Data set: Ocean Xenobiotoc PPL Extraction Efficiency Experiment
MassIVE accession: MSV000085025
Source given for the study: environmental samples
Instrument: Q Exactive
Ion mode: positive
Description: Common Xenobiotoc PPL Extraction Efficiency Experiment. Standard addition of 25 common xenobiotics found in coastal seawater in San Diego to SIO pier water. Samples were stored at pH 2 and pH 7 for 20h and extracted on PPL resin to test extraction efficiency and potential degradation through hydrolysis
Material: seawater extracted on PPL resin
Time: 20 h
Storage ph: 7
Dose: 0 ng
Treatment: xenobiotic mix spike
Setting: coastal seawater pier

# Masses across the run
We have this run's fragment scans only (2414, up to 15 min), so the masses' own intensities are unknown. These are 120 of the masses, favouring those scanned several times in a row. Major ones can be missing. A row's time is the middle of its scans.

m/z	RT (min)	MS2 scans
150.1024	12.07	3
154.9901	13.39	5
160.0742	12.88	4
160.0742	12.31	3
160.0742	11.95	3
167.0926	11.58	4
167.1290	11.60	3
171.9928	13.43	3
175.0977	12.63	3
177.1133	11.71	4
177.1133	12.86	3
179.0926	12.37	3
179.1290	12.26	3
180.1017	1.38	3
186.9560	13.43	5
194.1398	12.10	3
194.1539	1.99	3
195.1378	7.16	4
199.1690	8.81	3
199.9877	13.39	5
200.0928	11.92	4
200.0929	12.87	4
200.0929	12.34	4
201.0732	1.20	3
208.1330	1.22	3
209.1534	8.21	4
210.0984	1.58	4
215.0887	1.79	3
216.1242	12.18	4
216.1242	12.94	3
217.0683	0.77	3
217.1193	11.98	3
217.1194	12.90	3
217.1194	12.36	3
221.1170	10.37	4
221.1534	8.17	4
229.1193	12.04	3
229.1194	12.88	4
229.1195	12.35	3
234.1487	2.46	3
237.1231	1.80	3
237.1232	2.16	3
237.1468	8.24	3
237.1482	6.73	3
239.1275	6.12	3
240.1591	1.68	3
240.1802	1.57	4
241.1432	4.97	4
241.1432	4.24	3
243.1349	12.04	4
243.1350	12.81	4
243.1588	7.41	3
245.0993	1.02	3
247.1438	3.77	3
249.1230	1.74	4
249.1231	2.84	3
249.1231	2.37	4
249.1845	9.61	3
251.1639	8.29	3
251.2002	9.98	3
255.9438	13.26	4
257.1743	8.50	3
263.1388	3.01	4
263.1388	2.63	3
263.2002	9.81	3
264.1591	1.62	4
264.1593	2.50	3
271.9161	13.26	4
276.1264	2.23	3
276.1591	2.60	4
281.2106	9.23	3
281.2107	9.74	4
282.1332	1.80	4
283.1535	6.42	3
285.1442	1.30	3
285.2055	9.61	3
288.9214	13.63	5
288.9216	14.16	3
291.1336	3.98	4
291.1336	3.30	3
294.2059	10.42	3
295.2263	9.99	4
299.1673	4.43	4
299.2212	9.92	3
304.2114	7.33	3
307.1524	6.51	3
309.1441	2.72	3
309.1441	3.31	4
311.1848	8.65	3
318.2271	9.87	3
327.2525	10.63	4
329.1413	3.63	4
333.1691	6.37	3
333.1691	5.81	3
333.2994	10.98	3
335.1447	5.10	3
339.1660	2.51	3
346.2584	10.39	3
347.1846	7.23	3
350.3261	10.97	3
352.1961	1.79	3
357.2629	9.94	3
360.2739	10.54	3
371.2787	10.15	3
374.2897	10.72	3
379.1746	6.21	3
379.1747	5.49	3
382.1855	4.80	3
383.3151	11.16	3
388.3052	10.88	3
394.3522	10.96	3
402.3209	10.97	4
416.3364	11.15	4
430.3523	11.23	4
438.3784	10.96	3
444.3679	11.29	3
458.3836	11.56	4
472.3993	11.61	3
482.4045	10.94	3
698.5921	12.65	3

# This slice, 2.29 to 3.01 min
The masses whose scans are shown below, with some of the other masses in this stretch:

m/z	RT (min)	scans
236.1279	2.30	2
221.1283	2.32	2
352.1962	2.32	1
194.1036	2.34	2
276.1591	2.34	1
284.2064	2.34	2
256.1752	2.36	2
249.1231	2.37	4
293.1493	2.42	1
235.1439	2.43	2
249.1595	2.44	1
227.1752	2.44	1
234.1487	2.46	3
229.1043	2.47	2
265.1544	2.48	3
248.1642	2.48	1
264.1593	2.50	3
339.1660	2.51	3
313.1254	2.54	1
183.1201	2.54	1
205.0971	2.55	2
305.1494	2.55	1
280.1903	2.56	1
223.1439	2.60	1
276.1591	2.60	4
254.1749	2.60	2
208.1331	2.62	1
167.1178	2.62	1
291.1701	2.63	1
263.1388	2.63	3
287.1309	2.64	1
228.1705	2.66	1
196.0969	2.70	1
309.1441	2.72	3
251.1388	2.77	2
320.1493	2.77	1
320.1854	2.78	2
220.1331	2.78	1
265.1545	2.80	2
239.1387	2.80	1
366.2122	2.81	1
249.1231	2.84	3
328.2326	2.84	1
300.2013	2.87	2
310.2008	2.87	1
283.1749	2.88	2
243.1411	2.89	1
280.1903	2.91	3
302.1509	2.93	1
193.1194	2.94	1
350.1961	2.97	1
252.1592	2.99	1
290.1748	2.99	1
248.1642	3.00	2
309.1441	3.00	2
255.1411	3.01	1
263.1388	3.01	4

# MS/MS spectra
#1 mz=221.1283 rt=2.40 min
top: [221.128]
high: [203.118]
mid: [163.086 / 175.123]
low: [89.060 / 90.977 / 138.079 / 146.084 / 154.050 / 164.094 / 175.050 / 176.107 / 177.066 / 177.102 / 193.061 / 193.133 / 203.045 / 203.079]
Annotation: Ion formula C12H17N2O2+; adduct and structure open.
Assigned peaks:
- 221.128 C12H17N2O2+ (precursor)
- 203.118 C12H15N2O+ loss of H2O
- 193.133 C11H17N2O+ loss of CO
- 177.102 C10H13N2O+ loss of C2H4O
- 177.066 C9H9N2O2+ loss of C3H8
- 176.107 C11H14NO+ loss of CH3NO
- 175.123 C11H15N2+ loss of CH2O2
- 164.094 C9H12N2O+•
- 163.086 C9H11N2O+ loss of C3H6O
- 138.079 C7H10N2O+•

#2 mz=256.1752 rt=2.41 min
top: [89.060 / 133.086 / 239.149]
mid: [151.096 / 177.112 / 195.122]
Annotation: C10H22O6, seen as [M+NH4]+; assigned to pentaethylene glycol, OCCOCCOCCOCCOCCO. Likely class: Organooxygen compounds.
Chance of each structure for C10H22O6 [M+NH4]+:
- 91% pentaethylene glycol, OCCOCCOCCOCCOCCO
- 9% not listed
Assigned peaks:
- 239.149 C10H23O6+ loss of NH3
- 195.122 C8H19O5+ loss of C2H7NO
- 177.112 C8H17O4+
- 151.096 C6H15O4+
- 89.060 C4H9O2+

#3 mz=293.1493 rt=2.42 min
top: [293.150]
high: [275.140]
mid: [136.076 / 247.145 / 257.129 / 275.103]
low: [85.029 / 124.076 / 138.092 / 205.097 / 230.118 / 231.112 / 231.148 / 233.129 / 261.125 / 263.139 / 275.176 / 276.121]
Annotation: Ion formula C15H21N2O4+; adduct and structure open.
Assigned peaks:
- 293.150 C15H21N2O4+ (precursor)
- 275.140 C15H19N2O3+ loss of H2O
- 263.139 C14H19N2O3+ loss of CH2O
- 261.125 C14H17N2O3+ loss of CH4O
- 257.129 C15H17N2O2+ loss of 2 H2O
- 247.145 C14H19N2O2+ loss of CH2O2
- 233.129 C13H17N2O2+ loss of C2H4O2
- 231.112 C13H15N2O2+ loss of C2H6O2
- 230.118 C14H16NO2+ loss of CH5NO2
- 205.097 C11H13N2O2+ loss of C4H8O2
- 138.092 C8H12NO+
- 136.076 C8H10NO+
- 124.076 C7H10NO+
- 85.029 C4H5O2+

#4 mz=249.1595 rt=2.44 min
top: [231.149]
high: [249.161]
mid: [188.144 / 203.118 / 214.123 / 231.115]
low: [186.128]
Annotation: C14H21N2O2+; most likely C14H20N2O2 as [M+H]+. No structure assigned.
Assigned peaks:
- 249.161 C14H21N2O2+ (precursor)
- 231.149 C14H19N2O+ loss of H2O
- 214.123 C14H16NO+ loss of H2O + NH3
- 203.118 C12H15N2O+ loss of C2H6O
- 188.144 C13H18N+ loss of CH3NO2

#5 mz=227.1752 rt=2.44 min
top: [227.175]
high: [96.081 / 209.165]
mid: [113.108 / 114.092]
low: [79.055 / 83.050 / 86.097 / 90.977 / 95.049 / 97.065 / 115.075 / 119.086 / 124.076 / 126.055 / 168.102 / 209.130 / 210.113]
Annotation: Ion formula C12H23N2O2+; adduct and structure open.
Assigned peaks:
- 227.175 C12H23N2O2+ (precursor)
- 209.165 C12H21N2O+ loss of H2O
- 168.102 C9H14NO2+ loss of C3H9N
- 126.055 C6H8NO2+
- 124.076 C7H10NO+
- 119.086 C9H11+
- 115.075 C6H11O2+
- 114.092 C6H12NO+
- 113.108 C6H13N2+
- 97.065 C6H9O+
- 96.081 C6H10N+
- 95.049 C6H7O+
- 86.097 C5H12N+
- 83.050 C5H7O+
- 79.055 C6H7+

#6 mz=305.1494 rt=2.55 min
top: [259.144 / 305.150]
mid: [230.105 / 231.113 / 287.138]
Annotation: Ion formula C16H21N2O4+; adduct and structure open.
Chance of each structure for C16H20N2O4 [M+H]+:
- 6% O=C1CC2OCC=C3CN4CCC5(C(=O)O)C(N1)C2C3CC45
- 5% CCC1=C(C=C2NC(=O)C(CCC(=O)O)=C2C)NC(=O)C1C
- 4% CCC1C(=O)NC(C=C2NC(=O)C(CCC(=O)O)=C2C)=C1C
- 85% not listed
Assigned peaks:
- 305.150 C16H21N2O4+ (precursor)
- 259.144 C15H19N2O2+ loss of CH2O2
- 231.113 C13H15N2O2+ loss of C3H6O2

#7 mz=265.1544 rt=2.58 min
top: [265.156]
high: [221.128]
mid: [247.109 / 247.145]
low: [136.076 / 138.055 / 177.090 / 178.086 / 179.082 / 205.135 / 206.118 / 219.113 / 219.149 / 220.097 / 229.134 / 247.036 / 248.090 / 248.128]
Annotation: Ion formula C14H21N2O3+; adduct and structure open.
Assigned peaks:
- 265.156 C14H21N2O3+ (precursor)
- 248.128 C14H18NO3+ loss of NH3
- 247.145 C14H19N2O2+ loss of H2O
- 229.134 C14H17N2O+ loss of 2 H2O
- 221.128 C12H17N2O2+ loss of C2H4O
- 220.097 C12H14NO3+ loss of C2H7N
- 219.113 C12H15N2O2+ loss of C2H6O
- 206.118 C12H16NO2+ loss of C2H5NO
- 179.082 C9H11N2O2+ loss of C5H10O
- 178.086 C10H12NO2+ loss of C4H9NO
- 138.055 C7H8NO2+
- 136.076 C8H10NO+

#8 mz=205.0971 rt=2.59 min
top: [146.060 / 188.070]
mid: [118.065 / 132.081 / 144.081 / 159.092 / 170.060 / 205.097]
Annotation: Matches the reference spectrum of Tryptophan. Formula C11H12N2O2, ion [M+H]+, structure c1ccc2[nH]cc(CC(N)C(=O)O)c2c1. Alternative with the same formula: O=C(O)CNCc1c[nH]c2ccccc12. Compound class: Organoheterocyclic compounds / Indoles and derivatives.
Assigned peaks:
- 205.097 C11H13N2O2+ (precursor)
- 188.070 C11H10NO2+ loss of NH3
- 170.060 C11H8NO+ loss of H2O + NH3
- 159.092 C10H11N2+ loss of CH2O2
- 146.060 C9H8NO+ loss of C2H5NO
- 144.081 C10H10N+ loss of CH3NO2
- 132.081 C9H10N+ loss of C2H3NO2
- 118.065 C8H8N+ loss of C3H5NO2

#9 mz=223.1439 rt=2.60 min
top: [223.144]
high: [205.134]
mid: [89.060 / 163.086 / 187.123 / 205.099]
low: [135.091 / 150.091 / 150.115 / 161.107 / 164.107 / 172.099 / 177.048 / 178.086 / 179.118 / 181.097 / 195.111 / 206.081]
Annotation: Ion formula C12H19N2O2+; adduct and structure open.
Assigned peaks:
- 223.144 C12H19N2O2+ (precursor)
- 205.134 C12H17N2O+ loss of H2O
- 187.123 C12H15N2+ loss of 2 H2O
- 179.118 C10H15N2O+ loss of C2H4O
- 178.086 C10H12NO2+ loss of C2H7N
- 164.107 C10H14NO+ loss of C2H5NO
- 163.086 C9H11N2O+ loss of C3H8O
- 161.107 C10H13N2+ loss of C2H6O2
- 150.115 C9H14N2+•
- 150.091 C9H12NO+ loss of C3H7NO
- 135.091 C8H11N2+ loss of C4H8O2

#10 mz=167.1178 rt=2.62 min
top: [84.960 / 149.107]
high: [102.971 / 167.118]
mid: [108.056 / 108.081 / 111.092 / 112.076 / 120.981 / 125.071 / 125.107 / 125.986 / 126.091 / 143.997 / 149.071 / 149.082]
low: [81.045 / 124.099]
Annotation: C9H15N2O+; most likely C9H14N2O as [M+H]+. No structure assigned.

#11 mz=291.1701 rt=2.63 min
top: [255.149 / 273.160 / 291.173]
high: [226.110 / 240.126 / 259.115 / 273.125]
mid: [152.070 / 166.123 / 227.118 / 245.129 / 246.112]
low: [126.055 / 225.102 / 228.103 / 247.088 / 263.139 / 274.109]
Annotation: C16H23N2O3+; most likely C16H22N2O3 as [M+H]+. No structure assigned.
Assigned peaks:
- 291.173 C16H23N2O3+ (precursor)
- 273.160 C16H21N2O2+ loss of H2O
- 255.149 C16H19N2O+ loss of 2 H2O
- 245.129 C14H17N2O2+ loss of C2H6O
- 240.126 C15H16N2O+•
- 228.103 C14H14NO2+
- 227.118 C14H15N2O+
- 226.110 C14H14N2O+•
- 166.123 C10H16NO+
- 152.070 C8H10NO2+
- 126.055 C6H8NO2+

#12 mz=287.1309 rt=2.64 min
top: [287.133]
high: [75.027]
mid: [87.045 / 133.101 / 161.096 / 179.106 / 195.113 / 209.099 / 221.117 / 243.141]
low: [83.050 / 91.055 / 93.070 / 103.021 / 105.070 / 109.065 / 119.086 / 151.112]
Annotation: Best ion formula, uncertain: C14H23O4S+.
Assigned peaks:
- 287.133 C14H23O4S+ (precursor)
- 243.141 C13H23O2S+ loss of CO2
- 221.117 C13H17O3+
- 209.099 C12H17OS+ loss of C2H6O3
- 179.106 C11H15O2+
- 161.096 C11H13O+
- 151.112 C10H15O+
- 119.086 C9H11+
- 109.065 C7H9O+
- 105.070 C8H9+
- 103.021 C4H7OS+
- 93.070 C7H9+
- 91.055 C7H7+
- 87.045 C4H7O2+
- 83.050 C5H7O+
- 75.027 C3H7S+

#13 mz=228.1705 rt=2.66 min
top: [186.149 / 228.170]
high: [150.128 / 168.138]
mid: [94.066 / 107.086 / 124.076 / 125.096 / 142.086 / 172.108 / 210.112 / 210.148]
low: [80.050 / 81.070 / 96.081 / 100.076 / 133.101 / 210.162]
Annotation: Best ion formula, uncertain: C11H22N3O2+.
Assigned peaks:
- 228.170 C11H22N3O2+ (precursor)
- 186.149 C10H20NO2+ loss of CH2N2
- 172.108 C7H14N3O2+ loss of C4H8
- 168.138 C10H18NO+ loss of CH4N2O
- 150.128 C10H16N+ loss of CH6N2O2
- 142.086 C7H12NO2+ loss of C4H10N2
- 125.096 C8H13O+
- 124.076 C7H10NO+
- 107.086 C8H11+
- 94.066 C6H8N+

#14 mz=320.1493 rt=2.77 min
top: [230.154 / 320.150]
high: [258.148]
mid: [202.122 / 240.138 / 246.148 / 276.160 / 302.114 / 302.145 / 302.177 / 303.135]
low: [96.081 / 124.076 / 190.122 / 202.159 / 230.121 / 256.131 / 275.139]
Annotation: C17H22NO5+; most likely C17H21NO5 as [M+H]+. No structure assigned.
Assigned peaks:
- 320.150 C17H22NO5+ (precursor)
- 276.160 C16H22NO3+ loss of CO2
- 246.148 C15H20NO2+ loss of C2H2O3
- 240.138 C16H18NO+ loss of CH4O4
- 230.154 C15H20NO+ loss of C2H2O4
- 202.159 C14H20N+
- 202.122 C13H16NO+
- 190.122 C12H16NO+
- 96.081 C6H10N+

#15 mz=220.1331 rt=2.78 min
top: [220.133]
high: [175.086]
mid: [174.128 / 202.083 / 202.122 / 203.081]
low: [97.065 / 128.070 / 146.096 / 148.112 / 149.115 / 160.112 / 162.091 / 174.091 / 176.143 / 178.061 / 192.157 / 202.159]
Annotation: C13H18NO2+; most likely C13H17NO2 as [M+H]+. No structure assigned.

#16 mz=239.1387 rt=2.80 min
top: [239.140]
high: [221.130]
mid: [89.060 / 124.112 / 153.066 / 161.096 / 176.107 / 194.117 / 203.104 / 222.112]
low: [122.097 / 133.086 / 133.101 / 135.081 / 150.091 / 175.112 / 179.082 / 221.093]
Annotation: Ion formula C12H19N2O3+; adduct and structure open.
Assigned peaks:
- 239.140 C12H19N2O3+ (precursor)
- 222.112 C12H16NO3+ loss of NH3
- 194.117 C11H16NO2+ loss of CH3NO
- 179.082 C9H11N2O2+ loss of C3H8O
- 176.107 C11H14NO+ loss of CH5NO2
- 161.096 C11H13O+ loss of CH6N2O2
- 153.066 C7H9N2O2+ loss of C5H10O
- 150.091 C9H12NO+ loss of C3H7NO2
- 135.081 C9H11O+
- 124.112 C8H14N+
- 122.097 C8H12N+

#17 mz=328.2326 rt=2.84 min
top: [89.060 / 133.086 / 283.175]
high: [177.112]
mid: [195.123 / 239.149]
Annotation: [M+NH4]+ of C14H30O7; best candidate, uncertain: CCOCCOCCOCCOCCOCCOCCO. Likely class: Organooxygen compounds.
Chance of each structure for C14H30O7 [M+NH4]+:
- 63% CCOCCOCCOCCOCCOCCOCCO
- 37% not listed
Assigned peaks:
- 283.175 C12H27O7+ loss of C2H7N
- 239.149 C10H23O6+ loss of C4H11NO
- 195.123 C8H19O5+
- 177.112 C8H17O4+
- 89.060 C4H9O2+

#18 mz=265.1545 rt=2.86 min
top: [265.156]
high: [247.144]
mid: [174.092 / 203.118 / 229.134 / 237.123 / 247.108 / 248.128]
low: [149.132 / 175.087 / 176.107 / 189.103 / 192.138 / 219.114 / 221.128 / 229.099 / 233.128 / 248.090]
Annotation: Ion formula C14H21N2O3+; adduct and structure open.
Assigned peaks:
- 265.156 C14H21N2O3+ (precursor)
- 247.144 C14H19N2O2+ loss of H2O
- 237.123 C12H17N2O3+ loss of C2H4
- 229.134 C14H17N2O+ loss of 2 H2O
- 203.118 C12H15N2O+ loss of C2H6O2
- 192.138 C12H18NO+ loss of C2H3NO2
- 189.103 C11H13N2O+ loss of C3H8O2
- 176.107 C11H14NO+ loss of C3H7NO2
- 175.087 C10H11N2O+ loss of C4H10O2
- 174.092 C11H12NO+ loss of C3H9NO2
- 149.132 C11H17+

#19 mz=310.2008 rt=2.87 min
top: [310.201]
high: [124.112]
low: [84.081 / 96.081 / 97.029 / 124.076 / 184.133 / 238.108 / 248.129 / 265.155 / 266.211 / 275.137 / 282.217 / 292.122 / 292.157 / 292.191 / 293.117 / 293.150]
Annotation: Best ion formula, uncertain: C17H28NO4+.
Assigned peaks:
- 310.201 C17H28NO4+ (precursor)
- 292.191 C17H26NO3+ loss of H2O
- 266.211 C16H28NO2+ loss of CO2
- 248.129 C14H18NO3+
- 238.108 C12H16NO4+ loss of C5H12
- 184.133 C10H18NO2+
- 124.112 C8H14N+
- 124.076 C7H10NO+
- 97.029 C5H5O2+
- 96.081 C6H10N+
- 84.081 C5H10N+

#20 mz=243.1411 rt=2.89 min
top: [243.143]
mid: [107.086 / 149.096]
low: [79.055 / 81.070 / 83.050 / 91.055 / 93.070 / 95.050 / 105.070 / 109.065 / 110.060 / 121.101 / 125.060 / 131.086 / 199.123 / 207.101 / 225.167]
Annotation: Best ion formula, uncertain: C13H23O2S+.
Assigned peaks:
- 243.143 C13H23O2S+ (precursor)
- 149.096 C10H13O+
- 131.086 C10H11+
- 125.060 C7H9O2+
- 109.065 C7H9O+
- 107.086 C8H11+
- 105.070 C8H9+
- 95.050 C6H7O+
- 93.070 C7H9+
- 91.055 C7H7+
- 83.050 C5H7O+
- 81.070 C6H9+
- 79.055 C6H7+

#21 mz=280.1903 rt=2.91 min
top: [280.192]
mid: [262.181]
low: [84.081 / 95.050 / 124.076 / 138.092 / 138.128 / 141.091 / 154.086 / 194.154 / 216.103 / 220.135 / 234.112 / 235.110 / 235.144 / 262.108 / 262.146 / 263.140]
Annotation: Ion formula C16H26NO3+; adduct and structure open.
Assigned peaks:
- 280.192 C16H26NO3+ (precursor)
- 262.181 C16H24NO2+ loss of H2O
- 220.135 C13H18NO2+ loss of C3H8O
- 194.154 C12H20NO+ loss of C4H6O2
- 154.086 C8H12NO2+
- 141.091 C8H13O2+
- 138.128 C9H16N+
- 138.092 C8H12NO+
- 124.076 C7H10NO+
- 95.050 C6H7O+
- 84.081 C5H10N+

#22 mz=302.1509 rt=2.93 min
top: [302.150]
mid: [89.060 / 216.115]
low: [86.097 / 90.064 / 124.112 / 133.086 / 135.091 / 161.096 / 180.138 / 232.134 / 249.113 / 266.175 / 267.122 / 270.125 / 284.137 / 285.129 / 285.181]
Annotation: Precursor loses CH4O to 270.125, HCl to 266.175. Fragments with one fitting formula: 161.096 C11H13O+, 124.112 C8H14N+, 89.060 C4H9O2+, 86.097 C5H12N+. Often a marker: 89.060 (polyethylene glycol unit), 86.097 (leucine or isoleucine immonium); isomers are possible. Formula: undetermined. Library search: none.

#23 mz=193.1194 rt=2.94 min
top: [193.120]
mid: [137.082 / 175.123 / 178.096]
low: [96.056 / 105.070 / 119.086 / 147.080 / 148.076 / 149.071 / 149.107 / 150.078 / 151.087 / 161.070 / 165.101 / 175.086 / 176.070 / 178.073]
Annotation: Best ion formula, uncertain: C8H13N6+.
Assigned peaks:
- 193.120 C8H13N6+ (precursor)
- 178.096 C7H10N6+•
- 175.086 C8H9N5+•
- 165.101 C7H11N5+•
- 161.070 C7H7N5+•
- 150.078 C6H8N5+ loss of C2H5N
- 149.071 C6H7N5+•
- 137.082 C6H9N4+ loss of C2H4N2
- 96.056 C4H6N3+ loss of C4H7N3

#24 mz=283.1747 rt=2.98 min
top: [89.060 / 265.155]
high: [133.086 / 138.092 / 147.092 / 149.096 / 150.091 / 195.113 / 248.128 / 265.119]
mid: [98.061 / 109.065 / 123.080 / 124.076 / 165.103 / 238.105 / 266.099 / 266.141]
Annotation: Fragments with one fitting formula: 149.096 C10H13O+, 147.092 C9H11N2+, 138.092 C8H12NO+, 124.076 C7H10NO+, 109.065 C7H9O+, 98.061 C5H8NO+, 89.060 C4H9O2+. Often a marker: 89.060 (polyethylene glycol unit); isomers are possible. Formula: undetermined. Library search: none.

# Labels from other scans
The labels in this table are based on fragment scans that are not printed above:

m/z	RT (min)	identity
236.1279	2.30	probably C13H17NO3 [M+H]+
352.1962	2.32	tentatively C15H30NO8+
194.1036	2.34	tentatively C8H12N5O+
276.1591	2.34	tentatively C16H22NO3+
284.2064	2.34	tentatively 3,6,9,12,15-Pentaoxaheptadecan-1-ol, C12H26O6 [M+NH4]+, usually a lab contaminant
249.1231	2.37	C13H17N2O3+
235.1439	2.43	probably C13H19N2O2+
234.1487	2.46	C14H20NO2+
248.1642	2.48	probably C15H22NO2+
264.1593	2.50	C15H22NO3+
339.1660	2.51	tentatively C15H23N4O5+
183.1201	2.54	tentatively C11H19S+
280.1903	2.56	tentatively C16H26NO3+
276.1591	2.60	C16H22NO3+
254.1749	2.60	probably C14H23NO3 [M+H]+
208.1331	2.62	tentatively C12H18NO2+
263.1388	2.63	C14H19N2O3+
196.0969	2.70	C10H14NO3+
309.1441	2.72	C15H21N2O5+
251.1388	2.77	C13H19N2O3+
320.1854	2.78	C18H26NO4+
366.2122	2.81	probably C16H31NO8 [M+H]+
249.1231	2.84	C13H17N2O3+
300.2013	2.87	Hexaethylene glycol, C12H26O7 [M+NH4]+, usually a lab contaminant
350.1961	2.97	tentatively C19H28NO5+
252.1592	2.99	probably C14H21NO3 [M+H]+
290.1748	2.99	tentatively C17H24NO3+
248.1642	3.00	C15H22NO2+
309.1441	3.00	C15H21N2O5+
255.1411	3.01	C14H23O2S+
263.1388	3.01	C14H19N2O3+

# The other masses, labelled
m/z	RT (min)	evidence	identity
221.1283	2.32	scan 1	C12H17N2O2+
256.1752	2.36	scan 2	pentaethylene glycol, C10H22O6 [M+NH4]+, usually a lab contaminant
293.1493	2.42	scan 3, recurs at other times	C15H21N2O4+ (perhaps background, or a peak's tail)
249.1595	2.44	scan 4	probably C14H20N2O2 [M+H]+
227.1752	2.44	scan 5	C12H23N2O2+
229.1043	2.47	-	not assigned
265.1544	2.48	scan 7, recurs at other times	C14H21N2O3+ (perhaps background, or a peak's tail)
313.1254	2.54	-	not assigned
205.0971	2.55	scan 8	putatively Tryptophan or an isomer, C11H12N2O2 [M+H]+
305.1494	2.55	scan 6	C16H21N2O4+
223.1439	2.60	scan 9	C12H19N2O2+
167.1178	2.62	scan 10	probably C9H14N2O [M+H]+
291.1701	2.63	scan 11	probably C16H22N2O3 [M+H]+
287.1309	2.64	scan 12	tentatively C14H23O4S+
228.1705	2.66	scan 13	tentatively C11H22N3O2+
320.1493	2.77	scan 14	probably C17H21NO5 [M+H]+
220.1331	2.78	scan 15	probably C13H17NO2 [M+H]+
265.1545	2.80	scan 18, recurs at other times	C14H21N2O3+ (perhaps background, or a peak's tail)
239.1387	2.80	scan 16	C12H19N2O3+
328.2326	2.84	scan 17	tentatively CCOCCOCCOCCOCCOCCOCCO, C14H30O7 [M+NH4]+, usually a lab contaminant
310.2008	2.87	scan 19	tentatively C17H28NO4+
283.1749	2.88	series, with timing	probably [M+H]+ of the molecule that gives 300.2013 (Hexaethylene glycol), usually a lab contaminant
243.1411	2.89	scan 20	tentatively C13H23O2S+
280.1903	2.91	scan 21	C16H26NO3+
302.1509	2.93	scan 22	not assigned
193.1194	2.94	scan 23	tentatively C8H13N6+

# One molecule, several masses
- At 2.87 min, 2 masses probably come from one molecule, Hexaethylene glycol (C12H26O7), usually a lab contaminant: 300.2013 [M+NH4]+ and 283.1749 [M+H]+.